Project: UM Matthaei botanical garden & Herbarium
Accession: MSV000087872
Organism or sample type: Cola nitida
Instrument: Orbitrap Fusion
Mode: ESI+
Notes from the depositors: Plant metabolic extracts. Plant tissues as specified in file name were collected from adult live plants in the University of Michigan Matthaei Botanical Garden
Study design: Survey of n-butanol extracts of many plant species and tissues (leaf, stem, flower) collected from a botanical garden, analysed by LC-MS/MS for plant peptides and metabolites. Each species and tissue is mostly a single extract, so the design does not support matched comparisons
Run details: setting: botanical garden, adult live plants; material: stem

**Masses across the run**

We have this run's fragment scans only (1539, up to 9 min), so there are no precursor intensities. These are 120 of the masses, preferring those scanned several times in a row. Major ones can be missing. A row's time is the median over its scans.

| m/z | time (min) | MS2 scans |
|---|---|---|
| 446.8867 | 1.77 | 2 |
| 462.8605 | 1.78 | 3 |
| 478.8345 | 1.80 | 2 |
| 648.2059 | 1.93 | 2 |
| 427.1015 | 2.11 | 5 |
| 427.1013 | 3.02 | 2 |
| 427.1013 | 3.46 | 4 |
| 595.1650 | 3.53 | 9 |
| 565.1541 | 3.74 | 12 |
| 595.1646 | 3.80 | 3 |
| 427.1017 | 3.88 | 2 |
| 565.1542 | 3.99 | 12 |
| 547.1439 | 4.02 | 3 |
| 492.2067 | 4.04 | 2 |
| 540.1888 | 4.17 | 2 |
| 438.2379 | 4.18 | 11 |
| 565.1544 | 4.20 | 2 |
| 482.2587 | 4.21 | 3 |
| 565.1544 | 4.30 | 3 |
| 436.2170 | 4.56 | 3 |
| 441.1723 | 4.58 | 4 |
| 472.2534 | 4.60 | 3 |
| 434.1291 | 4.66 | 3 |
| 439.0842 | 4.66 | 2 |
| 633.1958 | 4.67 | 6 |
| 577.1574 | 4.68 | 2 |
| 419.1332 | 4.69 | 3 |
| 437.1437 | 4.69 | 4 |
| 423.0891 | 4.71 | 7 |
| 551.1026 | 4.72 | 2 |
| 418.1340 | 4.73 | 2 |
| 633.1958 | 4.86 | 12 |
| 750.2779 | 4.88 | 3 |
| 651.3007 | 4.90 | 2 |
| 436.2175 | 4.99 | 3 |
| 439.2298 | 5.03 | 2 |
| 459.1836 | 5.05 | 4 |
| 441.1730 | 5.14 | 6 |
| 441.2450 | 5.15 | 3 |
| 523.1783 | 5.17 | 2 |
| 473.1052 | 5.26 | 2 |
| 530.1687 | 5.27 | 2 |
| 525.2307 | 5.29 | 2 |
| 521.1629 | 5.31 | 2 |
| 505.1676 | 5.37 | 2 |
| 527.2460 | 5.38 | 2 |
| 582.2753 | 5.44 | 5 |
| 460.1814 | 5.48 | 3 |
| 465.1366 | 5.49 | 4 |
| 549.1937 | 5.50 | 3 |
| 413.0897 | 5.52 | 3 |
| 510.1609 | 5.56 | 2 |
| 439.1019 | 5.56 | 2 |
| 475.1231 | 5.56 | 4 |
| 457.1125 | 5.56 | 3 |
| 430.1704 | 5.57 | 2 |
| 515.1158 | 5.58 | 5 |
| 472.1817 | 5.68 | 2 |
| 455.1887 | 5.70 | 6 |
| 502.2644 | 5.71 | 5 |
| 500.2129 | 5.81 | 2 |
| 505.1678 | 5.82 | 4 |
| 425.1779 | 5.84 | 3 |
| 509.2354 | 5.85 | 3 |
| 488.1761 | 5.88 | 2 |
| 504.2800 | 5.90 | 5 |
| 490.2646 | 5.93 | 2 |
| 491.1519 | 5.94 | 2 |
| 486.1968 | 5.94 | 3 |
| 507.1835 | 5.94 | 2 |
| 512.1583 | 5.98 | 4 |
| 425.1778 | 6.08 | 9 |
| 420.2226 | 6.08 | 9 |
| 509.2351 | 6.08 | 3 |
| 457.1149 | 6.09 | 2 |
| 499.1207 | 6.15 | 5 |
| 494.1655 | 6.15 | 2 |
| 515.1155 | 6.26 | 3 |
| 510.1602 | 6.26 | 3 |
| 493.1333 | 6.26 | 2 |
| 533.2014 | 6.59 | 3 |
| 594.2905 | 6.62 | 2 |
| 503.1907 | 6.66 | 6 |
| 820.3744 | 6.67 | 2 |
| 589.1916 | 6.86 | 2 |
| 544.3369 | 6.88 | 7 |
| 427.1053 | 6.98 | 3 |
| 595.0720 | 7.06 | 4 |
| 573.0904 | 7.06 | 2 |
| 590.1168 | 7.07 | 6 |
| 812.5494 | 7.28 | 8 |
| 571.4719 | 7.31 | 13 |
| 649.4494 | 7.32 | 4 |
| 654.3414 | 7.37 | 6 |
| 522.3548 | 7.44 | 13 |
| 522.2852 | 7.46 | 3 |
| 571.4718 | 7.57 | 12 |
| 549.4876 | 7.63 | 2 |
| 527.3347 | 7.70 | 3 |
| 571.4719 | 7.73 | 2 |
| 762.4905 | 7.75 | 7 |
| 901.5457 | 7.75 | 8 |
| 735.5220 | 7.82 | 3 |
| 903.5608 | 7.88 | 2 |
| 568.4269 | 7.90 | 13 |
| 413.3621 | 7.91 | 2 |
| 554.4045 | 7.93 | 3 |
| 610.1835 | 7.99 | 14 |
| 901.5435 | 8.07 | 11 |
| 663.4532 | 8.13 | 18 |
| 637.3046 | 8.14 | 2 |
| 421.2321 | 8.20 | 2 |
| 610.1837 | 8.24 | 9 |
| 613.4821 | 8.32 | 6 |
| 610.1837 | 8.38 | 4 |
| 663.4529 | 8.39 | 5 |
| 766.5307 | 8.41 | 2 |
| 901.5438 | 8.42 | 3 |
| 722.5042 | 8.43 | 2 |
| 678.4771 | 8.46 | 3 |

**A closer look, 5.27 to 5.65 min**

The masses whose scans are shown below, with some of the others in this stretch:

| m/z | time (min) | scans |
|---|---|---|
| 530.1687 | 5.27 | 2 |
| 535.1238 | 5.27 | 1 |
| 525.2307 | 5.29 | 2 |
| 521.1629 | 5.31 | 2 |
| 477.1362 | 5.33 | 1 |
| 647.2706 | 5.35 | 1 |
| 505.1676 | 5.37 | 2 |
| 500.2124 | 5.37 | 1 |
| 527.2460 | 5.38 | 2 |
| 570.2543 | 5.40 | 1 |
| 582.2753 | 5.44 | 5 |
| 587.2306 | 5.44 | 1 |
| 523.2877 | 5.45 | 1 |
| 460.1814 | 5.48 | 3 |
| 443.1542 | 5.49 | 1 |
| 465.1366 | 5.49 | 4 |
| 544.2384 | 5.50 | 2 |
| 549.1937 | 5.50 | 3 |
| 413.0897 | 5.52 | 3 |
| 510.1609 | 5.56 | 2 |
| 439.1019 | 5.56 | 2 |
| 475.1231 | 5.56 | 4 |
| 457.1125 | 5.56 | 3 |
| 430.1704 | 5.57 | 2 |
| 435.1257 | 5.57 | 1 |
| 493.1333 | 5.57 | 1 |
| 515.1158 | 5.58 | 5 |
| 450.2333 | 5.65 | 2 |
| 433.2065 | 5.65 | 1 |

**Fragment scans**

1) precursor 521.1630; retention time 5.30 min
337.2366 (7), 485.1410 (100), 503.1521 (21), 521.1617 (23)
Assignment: Tentative composition C23H30NaO12+. Confidence 0.83.
Peak formulas, by exact mass:
  503.1521 C23H28NaO11+
  521.1617 precursor

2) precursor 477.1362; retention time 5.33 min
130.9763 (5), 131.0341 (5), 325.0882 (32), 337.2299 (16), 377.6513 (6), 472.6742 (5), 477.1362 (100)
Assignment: Ion C21H26NaO11+, likely [M+Na]+ of C21H26O11; structure open. A better scan would help confirm this. Confidence 0.90.
Peak formulas, by exact mass:
  131.0341 C5H7O4+
  325.0882 C13H18NaO8+
  477.1362 precursor

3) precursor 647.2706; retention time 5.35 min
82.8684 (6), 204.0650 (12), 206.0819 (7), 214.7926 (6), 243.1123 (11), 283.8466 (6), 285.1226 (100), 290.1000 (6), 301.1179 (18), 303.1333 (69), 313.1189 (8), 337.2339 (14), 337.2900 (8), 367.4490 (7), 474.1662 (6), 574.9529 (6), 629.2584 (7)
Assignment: The ion is C33H43O13+. A better scan would help confirm this. Much of the strong signal is not assigned to this ion.

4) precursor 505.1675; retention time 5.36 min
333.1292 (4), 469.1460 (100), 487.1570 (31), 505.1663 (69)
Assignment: Tentative composition C23H30NaO11+. Confidence 0.65.
Peak formulas, by exact mass:
  487.1570 C23H28NaO10+
  505.1663 precursor

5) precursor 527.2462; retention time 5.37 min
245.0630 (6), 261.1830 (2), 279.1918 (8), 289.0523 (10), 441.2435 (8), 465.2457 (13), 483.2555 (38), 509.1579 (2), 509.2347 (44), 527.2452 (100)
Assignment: Ion C24H40NaO11+, likely [M+Na]+ of C24H40O11; structure open. Confidence 0.74.
Peak formulas, by exact mass:
  245.0630 C8H14NaO7+
  261.1830 C15H26NaO2+
  289.0523 C9H14NaO9+
  465.2457 C23H38NaO8+
  483.2555 C23H40NaO9+
  509.2347 C24H38NaO10+
  527.2452 precursor

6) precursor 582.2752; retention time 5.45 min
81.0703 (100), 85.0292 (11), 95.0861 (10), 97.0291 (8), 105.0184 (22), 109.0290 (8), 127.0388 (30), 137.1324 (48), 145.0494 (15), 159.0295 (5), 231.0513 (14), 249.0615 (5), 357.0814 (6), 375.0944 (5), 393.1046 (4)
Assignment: Ion C25H44NO14+, likely [M+NH4]+ of C25H40O14; structure open. Confidence 0.98.
Peak formulas, by exact mass:
  81.0703 C6H9+
  85.0292 C4H5O2+
  95.0861 C7H11+
  97.0291 C5H5O2+
  105.0184 C3H5O4+
  109.0290 C6H5O2+
  127.0388 C6H7O3+
  137.1324 C10H17+
  145.0494 C6H9O4+
  159.0295 C6H7O5+
  231.0513 C9H11O7+
  249.0615 C9H13O8+
  393.1046 C15H21O12+

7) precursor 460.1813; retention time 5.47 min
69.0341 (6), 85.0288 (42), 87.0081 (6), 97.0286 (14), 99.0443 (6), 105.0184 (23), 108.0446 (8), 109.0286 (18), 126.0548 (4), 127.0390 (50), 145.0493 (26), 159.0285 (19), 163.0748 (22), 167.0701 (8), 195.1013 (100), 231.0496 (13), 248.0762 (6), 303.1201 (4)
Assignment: Ion C20H30NO11+, likely [M+NH4]+ of C20H26O11; structure open. Confidence 0.98.
Peak formulas, by exact mass:
  69.0341 C4H5O+
  85.0288 C4H5O2+
  87.0081 C3H3O3+
  97.0286 C5H5O2+
  99.0443 C5H7O2+
  105.0184 C3H5O4+
  109.0286 C6H5O2+
  127.0390 C6H7O3+
  145.0493 C6H9O4+
  159.0285 C6H7O5+
  163.0748 C10H11O2+
  167.0701 C9H11O3+
  195.1013 C11H15O3+
  231.0496 C9H11O7+
  248.0762 C9H14NO7+
Structure candidates for C20H26O11 [M+NH4]+, most likely first:
  C=CCc1cc(OC)c(OC2OC(COC(=O)CC(=O)O)C(O)C(O)C2O)c(OC)c1 (in silico), p=0.11
  something else, p=0.89

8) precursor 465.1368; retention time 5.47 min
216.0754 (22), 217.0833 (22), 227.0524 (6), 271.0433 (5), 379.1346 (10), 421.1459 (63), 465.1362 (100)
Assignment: Comes out with scan 7, and together they fit one molecule, C20H26O11, as [M+NH4]+ there and [M+Na]+ here. So this ion is probably C20H26NaO11+.
Peak formulas, by exact mass:
  216.0754 C11H13NaO3+•
  217.0833 C11H14NaO3+
  227.0524 C8H12NaO6+
  271.0433 C9H12NaO8+
  421.1459 C19H26NaO9+
  465.1362 precursor
Structure candidates for C20H26O11 [M+Na]+, most likely first:
  CC=Cc1cc(OC)c(OC2OC(COC(=O)CC(=O)O)C(O)C(O)C2O)c(OC)c1 (in silico), p=0.18
  something else, p=0.82

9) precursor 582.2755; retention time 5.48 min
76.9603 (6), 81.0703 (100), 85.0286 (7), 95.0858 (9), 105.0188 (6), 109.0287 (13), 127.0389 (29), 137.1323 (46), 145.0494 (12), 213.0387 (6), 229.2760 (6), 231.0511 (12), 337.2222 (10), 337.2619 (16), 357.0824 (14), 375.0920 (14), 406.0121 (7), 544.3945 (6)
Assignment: Ion C25H44NO14+, likely [M+NH4]+ of C25H40O14; structure open. Confidence 0.94.
Peak formulas, by exact mass:
  81.0703 C6H9+
  85.0286 C4H5O2+
  95.0858 C7H11+
  105.0188 C3H5O4+
  109.0287 C6H5O2+
  127.0389 C6H7O3+
  137.1323 C10H17+
  145.0494 C6H9O4+
  213.0387 C9H9O6+
  231.0511 C9H11O7+
  337.2222 C16H33O7+
  337.2619 C20H35NO3+•

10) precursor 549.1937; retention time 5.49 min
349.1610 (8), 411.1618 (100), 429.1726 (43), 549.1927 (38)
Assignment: Ion C25H34NaO12+, likely [M+Na]+ of C25H34O12; structure open. Confidence 0.96.
Peak formulas, by exact mass:
  349.1610 C17H26NaO6+
  411.1618 C18H28NaO9+
  429.1726 C18H30NaO10+
  549.1927 precursor

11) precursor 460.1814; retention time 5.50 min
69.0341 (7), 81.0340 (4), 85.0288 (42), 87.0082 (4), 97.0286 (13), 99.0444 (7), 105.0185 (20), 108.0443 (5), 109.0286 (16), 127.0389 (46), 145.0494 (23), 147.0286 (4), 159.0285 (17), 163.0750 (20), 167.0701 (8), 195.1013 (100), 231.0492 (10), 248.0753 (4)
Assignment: Ion C20H30NO11+, likely [M+NH4]+ of C20H26O11; structure open. Confidence 0.98.
Peak formulas, by exact mass:
  69.0341 C4H5O+
  81.0340 C5H5O+
  85.0288 C4H5O2+
  87.0082 C3H3O3+
  97.0286 C5H5O2+
  99.0444 C5H7O2+
  105.0185 C3H5O4+
  109.0286 C6H5O2+
  127.0389 C6H7O3+
  145.0494 C6H9O4+
  147.0286 C5H7O5+
  159.0285 C6H7O5+
  163.0750 C10H11O2+
  167.0701 C9H11O3+
  195.1013 C11H15O3+
  231.0492 C9H11O7+
Structure candidates for C20H26O11 [M+NH4]+, most likely first:
  C=CCc1cc(OC)c(OC2OC(COC(=O)CC(=O)O)C(O)C(O)C2O)c(OC)c1 (in silico), p=0.11
  something else, p=0.89

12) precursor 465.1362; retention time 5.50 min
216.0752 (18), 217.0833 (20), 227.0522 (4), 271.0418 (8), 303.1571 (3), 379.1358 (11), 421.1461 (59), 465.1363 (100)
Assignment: Comes out with scan 7, and the two masses fit one molecule, C20H26O11, as [M+NH4]+ there and [M+Na]+ here. That would make the ion C20H26NaO11+.
Peak formulas, by exact mass:
  216.0752 C11H13NaO3+•
  217.0833 C11H14NaO3+
  227.0522 C8H12NaO6+
  271.0418 C9H12NaO8+
  303.1571 C16H24NaO4+
  379.1358 C17H24NaO8+
  421.1461 C19H26NaO9+
  465.1363 precursor
Structure candidates for C20H26O11 [M+Na]+, most likely first:
  CC=Cc1cc(OC)c(OC2OC(COC(=O)CC(=O)O)C(O)C(O)C2O)c(OC)c1 (in silico), p=0.18
  something else, p=0.82

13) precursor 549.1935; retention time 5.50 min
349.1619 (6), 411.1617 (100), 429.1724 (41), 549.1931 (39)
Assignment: Ion C25H34NaO12+, likely [M+Na]+ of C25H34O12; structure open. Confidence 0.96.
Peak formulas, by exact mass:
  349.1619 C17H26NaO6+
  411.1617 C18H28NaO9+
  429.1724 C18H30NaO10+
  549.1931 precursor

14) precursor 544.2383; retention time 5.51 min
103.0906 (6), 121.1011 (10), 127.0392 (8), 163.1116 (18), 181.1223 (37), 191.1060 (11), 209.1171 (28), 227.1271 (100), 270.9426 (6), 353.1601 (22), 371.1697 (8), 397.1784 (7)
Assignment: Elutes with scan 10, and the two masses fit one molecule, C25H34O12, as [M+Na]+ there and [M+NH4]+ here. So this ion is probably C25H38NO12+.
Peak formulas, by exact mass:
  121.1011 C9H13+
  127.0392 C6H7O3+
  163.1116 C11H15O+
  181.1223 C11H17O2+
  191.1060 C12H15O2+
  209.1171 C12H17O3+
  227.1271 C12H19O4+
  353.1601 C18H25O7+
  371.1697 C18H27O8+

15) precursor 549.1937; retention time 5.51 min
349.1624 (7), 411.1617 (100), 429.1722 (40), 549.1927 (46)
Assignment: Ion C25H34NaO12+, likely [M+Na]+ of C25H34O12; structure open. Confidence 0.96.
Peak formulas, by exact mass:
  349.1624 C17H26NaO6+
  411.1617 C18H28NaO9+
  429.1722 C18H30NaO10+
  549.1927 precursor

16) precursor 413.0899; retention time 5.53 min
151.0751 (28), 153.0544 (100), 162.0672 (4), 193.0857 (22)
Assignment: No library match. Candidate ion formulas, none certain: C18H21O9S+ 0.44.

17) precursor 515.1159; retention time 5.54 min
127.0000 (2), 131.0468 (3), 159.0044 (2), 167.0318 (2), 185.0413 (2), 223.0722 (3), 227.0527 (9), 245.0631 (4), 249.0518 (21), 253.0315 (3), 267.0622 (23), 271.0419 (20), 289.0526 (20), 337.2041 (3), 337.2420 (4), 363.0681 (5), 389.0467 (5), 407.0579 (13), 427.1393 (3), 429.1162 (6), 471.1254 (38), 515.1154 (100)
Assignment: Ion C23H24NaO12+, likely [M+Na]+ of C23H24O12; structure open. Confidence 0.98.
Peak formulas, by exact mass:
  127.0000 C3H4NaO4+
  131.0468 C7H8NaO+
  167.0318 C6H8NaO4+
  185.0413 C6H10NaO5+
  223.0722 C13H12NaO2+
  227.0527 C8H12NaO6+
  245.0631 C8H14NaO7+
  249.0518 C14H10NaO3+
  253.0315 C9H10NaO7+
  267.0622 C14H12NaO4+
  271.0419 C9H12NaO8+
  289.0526 C9H14NaO9+
  363.0681 C15H16NaO9+
  389.0467 C16H14NaO10+
  407.0579 C16H16NaO11+
  429.1162 C20H22NaO9+
  471.1254 C22H24NaO10+
  515.1154 precursor
Structure candidates for C23H24O12 [M+Na]+, most likely first:
  O=C(O)CC(=O)OCC1OC(Oc2cccc(O)c2C(=O)OCc2ccccc2)C(O)C(O)C1O (in silico), p=0.16
  something else, p=0.84

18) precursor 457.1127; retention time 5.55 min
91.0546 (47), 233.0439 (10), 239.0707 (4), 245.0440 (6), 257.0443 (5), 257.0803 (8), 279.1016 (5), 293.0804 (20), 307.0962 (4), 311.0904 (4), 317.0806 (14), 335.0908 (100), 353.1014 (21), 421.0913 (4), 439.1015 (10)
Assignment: Tentative composition C23H21O10+. Confidence 0.51.
Peak formulas, by exact mass:
  91.0546 C7H7+
  233.0439 C12H9O5+
  239.0707 C15H11O3+
  245.0440 C13H9O5+
  257.0443 C14H9O5+
  257.0803 C15H13O4+
  279.1016 C18H15O3+
  293.0804 C18H13O4+
  307.0962 C19H15O4+
  311.0904 C18H15O5+
  317.0806 C20H13O4+
  335.0908 C20H15O5+
  353.1014 C20H17O6+
  421.0913 C23H17O8+
  439.1015 C23H19O9+

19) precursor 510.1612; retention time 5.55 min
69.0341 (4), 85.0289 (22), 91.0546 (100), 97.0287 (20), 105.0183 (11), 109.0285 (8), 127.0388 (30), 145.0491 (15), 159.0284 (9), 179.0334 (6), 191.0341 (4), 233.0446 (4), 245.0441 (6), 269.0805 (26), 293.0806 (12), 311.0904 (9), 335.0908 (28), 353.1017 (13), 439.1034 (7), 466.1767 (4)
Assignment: Appears at about the same time as scan 17, and together they fit one molecule, C23H24O12, as [M+Na]+ there and [M+NH4]+ here. That would make the ion C23H28NO12+.
Peak formulas, by exact mass:
  69.0341 C4H5O+
  85.0289 C4H5O2+
  91.0546 C7H7+
  97.0287 C5H5O2+
  105.0183 C3H5O4+
  109.0285 C6H5O2+
  127.0388 C6H7O3+
  145.0491 C6H9O4+
  159.0284 C6H7O5+
  179.0334 C9H7O4+
  191.0341 C10H7O4+
  233.0446 C12H9O5+
  245.0441 C13H9O5+
  269.0805 C16H13O4+
  311.0904 C18H15O5+
  335.0908 C20H15O5+
  353.1017 C20H17O6+
  439.1034 C23H19O9+

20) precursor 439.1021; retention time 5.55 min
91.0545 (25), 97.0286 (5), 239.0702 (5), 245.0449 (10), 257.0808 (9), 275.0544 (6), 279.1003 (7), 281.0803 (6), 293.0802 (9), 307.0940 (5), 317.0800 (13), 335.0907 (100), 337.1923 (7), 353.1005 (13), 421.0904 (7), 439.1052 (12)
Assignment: Tentative composition C23H19O9+. Confidence 0.59.
Peak formulas, by exact mass:
  91.0545 C7H7+
  97.0286 C5H5O2+
  239.0702 C15H11O3+
  245.0449 C13H9O5+
  257.0808 C15H13O4+
  275.0544 C14H11O6+
  281.0803 C17H13O4+
  293.0802 C18H13O4+
  317.0800 C20H13O4+
  335.0907 C20H15O5+
  353.1005 C20H17O6+
  421.0904 C23H17O8+
  439.1052 precursor

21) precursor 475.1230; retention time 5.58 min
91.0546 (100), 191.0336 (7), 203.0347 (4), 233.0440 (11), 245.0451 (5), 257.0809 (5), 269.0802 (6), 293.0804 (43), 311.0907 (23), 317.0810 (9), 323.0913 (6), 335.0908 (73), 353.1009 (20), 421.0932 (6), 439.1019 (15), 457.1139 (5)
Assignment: Tentative composition C23H23O11+. Confidence 0.83.
Peak formulas, by exact mass:
  91.0546 C7H7+
  191.0336 C10H7O4+
  203.0347 C11H7O4+
  233.0440 C12H9O5+
  245.0451 C13H9O5+
  257.0809 C15H13O4+
  269.0802 C16H13O4+
  293.0804 C18H13O4+
  311.0907 C18H15O5+
  317.0810 C20H13O4+
  323.0913 C19H15O5+
  335.0908 C20H15O5+
  353.1009 C20H17O6+
  421.0932 C23H17O8+
  439.1019 C23H19O9+
  457.1139 C23H21O10+

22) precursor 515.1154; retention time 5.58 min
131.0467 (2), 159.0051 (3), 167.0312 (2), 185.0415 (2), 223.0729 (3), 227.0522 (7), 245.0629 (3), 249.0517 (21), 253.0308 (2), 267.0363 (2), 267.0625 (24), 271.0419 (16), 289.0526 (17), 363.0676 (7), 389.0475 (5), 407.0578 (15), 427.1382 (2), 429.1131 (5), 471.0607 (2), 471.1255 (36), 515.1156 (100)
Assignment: Ion C23H24NaO12+, likely [M+Na]+ of C23H24O12; structure open. Confidence 0.99.
Peak formulas, by exact mass:
  131.0467 C7H8NaO+
  159.0051 C7H4NaO3+
  167.0312 C6H8NaO4+
  185.0415 C6H10NaO5+
  223.0729 C13H12NaO2+
  227.0522 C8H12NaO6+
  245.0629 C8H14NaO7+
  249.0517 C14H10NaO3+
  267.0363 C8H11O10+
  267.0625 C14H12NaO4+
  271.0419 C9H12NaO8+
  289.0526 C9H14NaO9+
  363.0676 C15H16NaO9+
  389.0475 C16H14NaO10+
  407.0578 C16H16NaO11+
  471.1255 C22H24NaO10+
  515.1156 precursor
Structure candidates for C23H24O12 [M+Na]+, most likely first:
  O=C(O)CC(=O)OCC1OC(Oc2cccc(O)c2C(=O)OCc2ccccc2)C(O)C(O)C1O (in silico), p=0.16
  something else, p=0.84

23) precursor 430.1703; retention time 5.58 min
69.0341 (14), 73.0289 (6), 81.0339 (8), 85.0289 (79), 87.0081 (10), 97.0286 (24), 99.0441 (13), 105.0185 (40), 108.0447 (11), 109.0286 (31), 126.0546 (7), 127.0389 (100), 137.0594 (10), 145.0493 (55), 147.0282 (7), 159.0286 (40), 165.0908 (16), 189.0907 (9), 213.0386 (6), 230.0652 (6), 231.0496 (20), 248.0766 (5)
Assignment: [M+NH4]+ of C19H24O10; a weak lead is C=CCc1ccc(OC2OC(COC(=O)CC(=O)O)C(O)C(O)C2O)c(OC)c1 or something close to it. Confidence 0.50.
Peak formulas, by exact mass:
  69.0341 C4H5O+
  73.0289 C3H5O2+
  81.0339 C5H5O+
  85.0289 C4H5O2+
  87.0081 C3H3O3+
  97.0286 C5H5O2+
  99.0441 C5H7O2+
  105.0185 C3H5O4+
  109.0286 C6H5O2+
  127.0389 C6H7O3+
  137.0594 C8H9O2+
  145.0493 C6H9O4+
  147.0282 C5H7O5+
  159.0286 C6H7O5+
  165.0908 C10H13O2+
  189.0907 C12H13O2+
  213.0386 C9H9O6+
  230.0652 C9H12NO6+
  231.0496 C9H11O7+
  248.0766 C9H14NO7+
Structure candidates for C19H24O10 [M+NH4]+, most likely first:
  C=CCc1ccc(OC2OC(COC(=O)CC(=O)O)C(O)C(O)C2O)c(OC)c1, p=0.26
  something else, p=0.74

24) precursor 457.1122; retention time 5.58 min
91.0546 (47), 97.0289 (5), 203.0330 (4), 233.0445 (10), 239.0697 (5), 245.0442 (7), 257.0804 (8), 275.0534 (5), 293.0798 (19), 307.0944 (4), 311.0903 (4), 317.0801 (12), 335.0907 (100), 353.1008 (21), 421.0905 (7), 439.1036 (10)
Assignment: Tentative composition C23H21O10+. Confidence 0.51.
Peak formulas, by exact mass:
  91.0546 C7H7+
  97.0289 C5H5O2+
  233.0445 C12H9O5+
  239.0697 C15H11O3+
  245.0442 C13H9O5+
  257.0804 C15H13O4+
  293.0798 C18H13O4+
  311.0903 C18H15O5+
  317.0801 C20H13O4+
  335.0907 C20H15O5+
  353.1008 C20H17O6+
  421.0905 C23H17O8+
  439.1036 C23H19O9+

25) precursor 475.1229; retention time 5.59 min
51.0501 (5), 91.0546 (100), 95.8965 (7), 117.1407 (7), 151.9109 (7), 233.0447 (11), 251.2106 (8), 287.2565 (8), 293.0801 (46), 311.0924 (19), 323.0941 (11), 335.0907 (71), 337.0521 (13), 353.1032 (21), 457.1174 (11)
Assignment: Tentative composition C23H23O11+. Confidence 0.83.
Peak formulas, by exact mass:
  91.0546 C7H7+
  233.0447 C12H9O5+
  293.0801 C18H13O4+
  311.0924 C18H15O5+
  335.0907 C20H15O5+
  353.1032 C20H17O6+

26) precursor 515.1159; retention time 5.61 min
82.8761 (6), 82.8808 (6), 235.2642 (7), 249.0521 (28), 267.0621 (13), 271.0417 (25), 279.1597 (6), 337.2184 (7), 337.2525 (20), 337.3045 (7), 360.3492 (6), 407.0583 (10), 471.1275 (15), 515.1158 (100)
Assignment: The ion is C23H24NaO12+. Confidence 0.91.
Peak formulas, by exact mass:
  249.0521 C14H10NaO3+
  267.0621 C14H12NaO4+
  271.0417 C9H12NaO8+
  407.0583 C16H16NaO11+
  471.1275 C22H24NaO10+
  515.1158 precursor
Structure candidates for C23H24O12 [M+Na]+, most likely first:
  COc1cc(C=Cc2ccc(OC3OC(COC(=O)CC(=O)O)C(O)C(O)C3O)cc2)oc(=O)c1, p=0.10
  something else, p=0.90

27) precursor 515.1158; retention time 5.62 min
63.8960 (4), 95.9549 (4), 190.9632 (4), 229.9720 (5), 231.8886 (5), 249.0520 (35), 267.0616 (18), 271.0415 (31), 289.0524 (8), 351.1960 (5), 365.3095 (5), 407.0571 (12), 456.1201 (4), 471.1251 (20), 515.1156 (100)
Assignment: Ion C23H24NaO12+, likely [M+Na]+ of C23H24O12; structure open. Confidence 0.96.
Peak formulas, by exact mass:
  249.0520 C14H10NaO3+
  271.0415 C9H12NaO8+
  289.0524 C9H14NaO9+
  407.0571 C16H16NaO11+
  471.1251 C22H24NaO10+
  515.1156 precursor
Structure candidates for C23H24O12 [M+Na]+, most likely first:
  COc1cc(C=Cc2ccc(OC3OC(COC(=O)CC(=O)O)C(O)C(O)C3O)cc2)oc(=O)c1, p=0.10
  something else, p=0.90

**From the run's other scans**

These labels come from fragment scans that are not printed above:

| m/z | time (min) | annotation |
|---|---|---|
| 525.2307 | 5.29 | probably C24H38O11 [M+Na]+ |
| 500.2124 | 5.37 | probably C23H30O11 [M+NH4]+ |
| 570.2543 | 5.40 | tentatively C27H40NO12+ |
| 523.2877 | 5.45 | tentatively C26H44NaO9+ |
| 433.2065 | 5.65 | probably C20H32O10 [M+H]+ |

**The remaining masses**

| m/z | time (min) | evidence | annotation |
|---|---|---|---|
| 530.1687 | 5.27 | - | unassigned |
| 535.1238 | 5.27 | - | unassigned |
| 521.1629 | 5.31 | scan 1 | tentatively C23H30NaO12+ |
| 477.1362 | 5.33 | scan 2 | probably C21H26O11 [M+Na]+ |
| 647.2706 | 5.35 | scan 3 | probably C33H43O13+ (the spectrum may be mixed) |
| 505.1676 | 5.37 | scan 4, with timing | probably [M+Na]+ of the molecule that gives 500.2124 (C23H30O11) |
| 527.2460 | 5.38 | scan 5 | probably C24H40O11 [M+Na]+ |
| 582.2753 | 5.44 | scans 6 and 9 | probably C25H40O14 [M+NH4]+ |
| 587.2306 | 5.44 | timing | probably [M+Na]+ of the molecule that gives 582.2753 (C25H40O14) |
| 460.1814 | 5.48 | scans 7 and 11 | probably C20H26O11 [M+NH4]+ |
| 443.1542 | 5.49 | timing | probably [M+H]+ of the molecule that gives 460.1814 (C20H26O11) |
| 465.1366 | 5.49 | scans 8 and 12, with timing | probably [M+Na]+ of the molecule that gives 460.1814 (C20H26O11) |
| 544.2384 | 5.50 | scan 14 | probably C25H34O12 [M+NH4]+ |
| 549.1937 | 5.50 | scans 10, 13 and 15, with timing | probably [M+Na]+ of the molecule that gives 544.2384 (C25H34O12) |
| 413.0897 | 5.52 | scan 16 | unassigned |
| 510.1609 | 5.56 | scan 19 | probably C23H24O12 [M+NH4]+ |
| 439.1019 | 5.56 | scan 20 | tentatively C23H19O9+ |
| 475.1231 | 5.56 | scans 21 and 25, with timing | probably [M+H-H2O]+ of the molecule that gives 510.1609 (C23H24O12) |
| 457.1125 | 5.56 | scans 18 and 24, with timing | probably [M+H-2H2O]+ of the molecule that gives 510.1609 (C23H24O12) |
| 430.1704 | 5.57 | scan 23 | tentatively C=CCc1ccc(OC2OC(COC(=O)CC(=O)O)C(O)C(O)C2O)c(OC)c1 or an isomer, C19H24O10 [M+NH4]+ |
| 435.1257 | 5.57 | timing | probably [M+Na]+ of the molecule that gives 430.1704 (C19H24O10) |
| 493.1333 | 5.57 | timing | probably [M+H]+ of the molecule that gives 510.1609 (C23H24O12) |
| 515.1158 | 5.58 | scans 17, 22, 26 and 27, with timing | probably [M+Na]+ of the molecule that gives 510.1609 (C23H24O12) |
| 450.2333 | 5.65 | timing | probably [M+NH4]+ of the molecule that gives 433.2065 (C20H32O10) |

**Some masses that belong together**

- At 5.37 min, 2 masses probably come from one molecule, C23H30O11: 500.2124 [M+NH4]+ and 505.1676 [M+Na]+.
- At 5.44 min, 2 masses probably come from one molecule, C25H40O14: 582.2753 [M+NH4]+ and 587.2306 [M+Na]+.
- At 5.48 min, 3 masses probably come from one molecule, C20H26O11: 460.1814 [M+NH4]+, 443.1542 [M+H]+ and 465.1366 [M+Na]+.
- At 5.50 min, 2 masses probably come from one molecule, C25H34O12: 544.2384 [M+NH4]+ and 549.1937 [M+Na]+.
- At 5.56 min, 5 masses probably come from one molecule, C23H24O12: 510.1609 [M+NH4]+, 493.1333 [M+H]+, 515.1158 [M+Na]+, 475.1231 [M+H-H2O]+ and 457.1125 [M+H-2H2O]+.
- At 5.57 min, 2 masses probably come from one molecule, tentatively C=CCc1ccc(OC2OC(COC(=O)CC(=O)O)C(O)C(O)C2O)c(OC)c1 or an isomer (C19H24O10): 430.1704 [M+NH4]+ and 435.1257 [M+Na]+.
- At 5.65 min, 2 masses probably come from one molecule, C20H32O10: 433.2065 [M+H]+ and 450.2333 [M+NH4]+.